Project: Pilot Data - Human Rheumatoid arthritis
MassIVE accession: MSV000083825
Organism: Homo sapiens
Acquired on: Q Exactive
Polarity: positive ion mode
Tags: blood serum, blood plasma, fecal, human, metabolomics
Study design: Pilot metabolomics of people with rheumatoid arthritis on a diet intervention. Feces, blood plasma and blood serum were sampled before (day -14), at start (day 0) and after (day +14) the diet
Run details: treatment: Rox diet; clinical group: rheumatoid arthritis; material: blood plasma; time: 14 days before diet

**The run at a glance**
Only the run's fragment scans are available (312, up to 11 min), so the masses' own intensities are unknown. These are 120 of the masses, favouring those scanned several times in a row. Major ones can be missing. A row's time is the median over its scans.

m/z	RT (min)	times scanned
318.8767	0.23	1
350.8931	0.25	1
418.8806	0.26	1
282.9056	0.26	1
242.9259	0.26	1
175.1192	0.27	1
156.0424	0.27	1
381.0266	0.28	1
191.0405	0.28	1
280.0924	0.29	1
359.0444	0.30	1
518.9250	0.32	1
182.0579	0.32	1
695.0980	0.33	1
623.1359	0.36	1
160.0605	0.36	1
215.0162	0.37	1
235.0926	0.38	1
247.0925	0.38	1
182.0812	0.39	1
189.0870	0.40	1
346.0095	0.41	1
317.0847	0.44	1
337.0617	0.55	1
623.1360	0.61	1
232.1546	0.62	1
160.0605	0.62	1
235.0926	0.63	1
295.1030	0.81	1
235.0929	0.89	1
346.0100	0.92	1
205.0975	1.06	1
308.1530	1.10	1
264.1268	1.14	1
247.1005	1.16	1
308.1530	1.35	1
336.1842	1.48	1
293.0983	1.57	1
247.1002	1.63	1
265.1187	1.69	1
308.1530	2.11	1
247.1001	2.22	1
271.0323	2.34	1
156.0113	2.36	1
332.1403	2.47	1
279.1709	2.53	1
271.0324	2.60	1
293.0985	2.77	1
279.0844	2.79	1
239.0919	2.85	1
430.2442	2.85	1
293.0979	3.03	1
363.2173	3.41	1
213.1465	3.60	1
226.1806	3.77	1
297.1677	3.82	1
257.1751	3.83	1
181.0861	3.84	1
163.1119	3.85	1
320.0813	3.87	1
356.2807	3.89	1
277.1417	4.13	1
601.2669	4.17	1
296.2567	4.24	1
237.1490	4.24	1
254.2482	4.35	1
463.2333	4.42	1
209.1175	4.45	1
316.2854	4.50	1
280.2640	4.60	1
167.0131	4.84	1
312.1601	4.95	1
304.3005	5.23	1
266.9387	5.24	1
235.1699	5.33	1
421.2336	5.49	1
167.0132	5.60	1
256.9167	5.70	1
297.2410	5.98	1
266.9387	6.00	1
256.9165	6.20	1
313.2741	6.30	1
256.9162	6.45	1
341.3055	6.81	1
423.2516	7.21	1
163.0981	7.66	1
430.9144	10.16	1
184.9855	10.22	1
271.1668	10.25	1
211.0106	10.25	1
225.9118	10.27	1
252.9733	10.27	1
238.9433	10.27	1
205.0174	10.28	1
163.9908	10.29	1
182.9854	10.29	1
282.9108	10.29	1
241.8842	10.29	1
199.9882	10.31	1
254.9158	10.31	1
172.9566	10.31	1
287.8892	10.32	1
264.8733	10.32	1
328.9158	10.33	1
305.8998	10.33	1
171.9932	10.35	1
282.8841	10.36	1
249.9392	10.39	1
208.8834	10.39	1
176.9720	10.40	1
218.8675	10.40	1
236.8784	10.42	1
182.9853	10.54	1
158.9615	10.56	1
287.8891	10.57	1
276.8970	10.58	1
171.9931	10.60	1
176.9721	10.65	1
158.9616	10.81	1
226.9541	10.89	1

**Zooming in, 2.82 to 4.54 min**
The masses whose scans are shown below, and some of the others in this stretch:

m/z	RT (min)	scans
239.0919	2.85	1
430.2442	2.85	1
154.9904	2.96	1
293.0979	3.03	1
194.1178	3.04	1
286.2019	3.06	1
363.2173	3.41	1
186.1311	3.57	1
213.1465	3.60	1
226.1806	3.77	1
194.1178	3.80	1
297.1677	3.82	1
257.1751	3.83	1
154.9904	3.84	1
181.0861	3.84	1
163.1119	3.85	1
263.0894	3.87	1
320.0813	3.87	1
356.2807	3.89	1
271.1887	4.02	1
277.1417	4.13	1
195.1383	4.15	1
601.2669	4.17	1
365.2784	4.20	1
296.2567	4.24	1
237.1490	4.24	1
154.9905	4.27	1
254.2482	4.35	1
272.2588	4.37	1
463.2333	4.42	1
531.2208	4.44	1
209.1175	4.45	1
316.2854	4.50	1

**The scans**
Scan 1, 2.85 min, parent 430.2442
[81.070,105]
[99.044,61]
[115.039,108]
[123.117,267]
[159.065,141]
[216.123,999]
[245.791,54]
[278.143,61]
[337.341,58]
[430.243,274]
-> [M+H]+ of C21H35NO8, probably COC(=O)CCC(=O)OCCN1C(C)(C)CC(OC(=O)CCC(=O)OC)CC1(C)C. Class: Carboxylic acids and derivatives.
Ranked candidates for C21H35NO8 [M+H]+:
- 76% COC(=O)CCC(=O)OCCN1C(C)(C)CC(OC(=O)CCC(=O)OC)CC1(C)C
- 24% none of these
Annotated peaks:
- 430.243 C21H36NO8+ (precursor)
- 216.123 C10H18NO4+
- 159.065 C7H11O4+
- 123.117 C9H15+
- 115.039 C5H7O3+
- 99.044 C5H7O2+
- 81.070 C6H9+

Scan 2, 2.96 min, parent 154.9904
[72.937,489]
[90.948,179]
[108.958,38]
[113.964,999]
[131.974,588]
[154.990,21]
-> Likely inorganic or metal-containing ion.

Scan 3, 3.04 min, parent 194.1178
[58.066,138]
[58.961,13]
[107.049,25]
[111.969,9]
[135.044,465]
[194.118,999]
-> [M]+ of C11H16NO2; best candidate, uncertain: (4-carboxyphenyl)methyl-trimethylazanium, C[N+](C)(C)Cc1ccc(C(=O)O)cc1.
Ranked candidates for C11H16NO2 [M]+:
- 58% (4-carboxyphenyl)methyl-trimethylazanium, C[N+](C)(C)Cc1ccc(C(=O)O)cc1
- 6% (3-carboxyphenyl)methyl-trimethylazanium, C[N+](C)(C)Cc1cccc(C(=O)O)c1
- 36% none of these
Annotated peaks:
- 194.118 C11H16NO2+ (precursor)
- 135.044 C8H7O2+
- 107.049 C7H7O+
- 58.066 C3H8N+

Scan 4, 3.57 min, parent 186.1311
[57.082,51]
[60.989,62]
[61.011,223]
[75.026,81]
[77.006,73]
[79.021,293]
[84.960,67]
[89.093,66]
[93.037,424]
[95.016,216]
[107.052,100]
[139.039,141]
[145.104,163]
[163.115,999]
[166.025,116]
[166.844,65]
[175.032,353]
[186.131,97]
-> Formula: undetermined. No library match.

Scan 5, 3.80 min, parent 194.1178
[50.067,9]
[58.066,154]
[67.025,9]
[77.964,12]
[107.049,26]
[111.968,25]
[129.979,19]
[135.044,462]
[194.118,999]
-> [M]+ of C11H16NO2; best candidate, uncertain: (4-carboxyphenyl)methyl-trimethylazanium, C[N+](C)(C)Cc1ccc(C(=O)O)cc1.
Ranked candidates for C11H16NO2 [M]+:
- 58% (4-carboxyphenyl)methyl-trimethylazanium, C[N+](C)(C)Cc1ccc(C(=O)O)cc1
- 6% (3-carboxyphenyl)methyl-trimethylazanium, C[N+](C)(C)Cc1cccc(C(=O)O)c1
- 36% none of these
Annotated peaks:
- 194.118 C11H16NO2+ (precursor)
- 135.044 C8H7O2+
- 107.049 C7H7O+
- 58.066 C3H8N+

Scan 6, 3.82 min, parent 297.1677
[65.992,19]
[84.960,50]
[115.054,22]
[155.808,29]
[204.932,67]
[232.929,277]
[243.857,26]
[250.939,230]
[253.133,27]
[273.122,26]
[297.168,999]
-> Likely inorganic or metal-containing ion.

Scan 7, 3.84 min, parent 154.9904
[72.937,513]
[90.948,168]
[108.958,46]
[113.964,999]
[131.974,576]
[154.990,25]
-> Likely inorganic or metal-containing ion.

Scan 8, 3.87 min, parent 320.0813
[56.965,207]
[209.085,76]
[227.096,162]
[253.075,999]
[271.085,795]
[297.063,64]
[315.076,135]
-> Likely metal adduct ion.

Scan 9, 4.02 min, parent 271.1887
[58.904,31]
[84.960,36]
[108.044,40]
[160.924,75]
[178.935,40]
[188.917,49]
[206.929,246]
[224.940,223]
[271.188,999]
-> Likely inorganic or metal-containing ion.

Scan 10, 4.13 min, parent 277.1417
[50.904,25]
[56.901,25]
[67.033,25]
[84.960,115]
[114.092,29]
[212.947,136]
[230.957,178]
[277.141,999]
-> Composition C14H22NaO4+; not identified further. Another ion of the same compound would help confirm this.

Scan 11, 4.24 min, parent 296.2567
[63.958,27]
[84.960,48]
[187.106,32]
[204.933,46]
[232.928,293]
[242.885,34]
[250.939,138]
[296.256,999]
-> Likely inorganic or metal-containing ion.

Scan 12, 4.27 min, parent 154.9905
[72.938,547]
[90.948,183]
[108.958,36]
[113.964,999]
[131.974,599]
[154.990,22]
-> Likely inorganic or metal-containing ion.

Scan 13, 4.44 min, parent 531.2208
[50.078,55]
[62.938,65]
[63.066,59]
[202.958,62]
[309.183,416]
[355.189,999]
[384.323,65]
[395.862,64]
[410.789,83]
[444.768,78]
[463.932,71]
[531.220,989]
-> Ion formula probably C26H36NaO10+.
Annotated peaks:
- 531.220 C26H36NaO10+ (precursor)
- 355.189 C20H28NaO4+
- 309.183 C19H26NaO2+

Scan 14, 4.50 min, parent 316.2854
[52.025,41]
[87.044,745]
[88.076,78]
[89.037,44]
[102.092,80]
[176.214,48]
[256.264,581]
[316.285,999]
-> Tentatively 2-[dodecyl(2-hydroxyethyl)amino]ethyl acetate, CCCCCCCCCCCCN(CCO)CCOC(C)=O or a related isomer (C18H37NO3, [M+H]+).
Annotated peaks:
- 316.285 C18H38NO3+ (precursor)
- 256.264 C16H34NO+
- 102.092 C5H12NO+
- 88.076 C4H10NO+
- 87.044 C4H7O2+

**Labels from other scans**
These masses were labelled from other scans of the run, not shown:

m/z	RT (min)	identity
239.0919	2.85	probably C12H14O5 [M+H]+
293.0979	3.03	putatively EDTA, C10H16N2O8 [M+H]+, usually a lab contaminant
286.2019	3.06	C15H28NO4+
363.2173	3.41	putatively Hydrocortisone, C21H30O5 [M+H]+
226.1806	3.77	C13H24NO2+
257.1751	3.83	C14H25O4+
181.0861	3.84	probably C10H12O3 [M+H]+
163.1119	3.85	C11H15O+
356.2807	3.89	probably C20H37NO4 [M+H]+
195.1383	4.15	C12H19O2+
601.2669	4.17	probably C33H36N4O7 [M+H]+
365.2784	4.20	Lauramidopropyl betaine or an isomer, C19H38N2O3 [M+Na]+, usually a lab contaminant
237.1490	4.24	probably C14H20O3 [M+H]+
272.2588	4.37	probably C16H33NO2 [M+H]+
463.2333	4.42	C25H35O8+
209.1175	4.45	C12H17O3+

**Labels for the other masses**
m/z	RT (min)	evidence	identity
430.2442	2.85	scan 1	likely COC(=O)CCC(=O)OCCN1C(C)(C)CC(OC(=O)CCC(=O)OC)CC1(C)C, C21H35NO8 [M+H]+, usually a lab contaminant
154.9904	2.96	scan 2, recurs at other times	probably an inorganic or metal-containing ion (perhaps background, or a peak's tail)
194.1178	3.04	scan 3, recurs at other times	tentatively (4-carboxyphenyl)methyl-trimethylazanium, C11H16NO2 [M]+, usually a lab contaminant (perhaps background, or a peak's tail)
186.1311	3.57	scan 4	no label
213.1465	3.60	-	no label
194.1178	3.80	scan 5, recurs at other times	tentatively (4-carboxyphenyl)methyl-trimethylazanium, C11H16NO2 [M]+, usually a lab contaminant (perhaps background, or a peak's tail)
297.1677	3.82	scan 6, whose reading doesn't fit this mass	no label
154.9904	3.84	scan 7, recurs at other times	probably an inorganic or metal-containing ion (perhaps background, or a peak's tail)
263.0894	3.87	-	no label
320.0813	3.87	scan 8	probably a metal adduct ion
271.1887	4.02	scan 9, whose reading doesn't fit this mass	no label
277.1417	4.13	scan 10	probably C14H22NaO4+
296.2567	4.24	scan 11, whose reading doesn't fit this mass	no label
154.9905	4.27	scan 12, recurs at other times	probably an inorganic or metal-containing ion (perhaps background, or a peak's tail)
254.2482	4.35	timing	probably [M+H-H2O]+ of the molecule that gives 272.2588 (C16H33NO2)
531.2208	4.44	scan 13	tentatively C26H36NaO10+
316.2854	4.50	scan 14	tentatively 2-[dodecyl(2-hydroxyethyl)amino]ethyl acetate or an isomer, C18H37NO3 [M+H]+, usually a lab contaminant

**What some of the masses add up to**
- At 4.37 min, 2 masses probably come from one molecule, C16H33NO2: 272.2588 [M+H]+ and 254.2482 [M+H-H2O]+.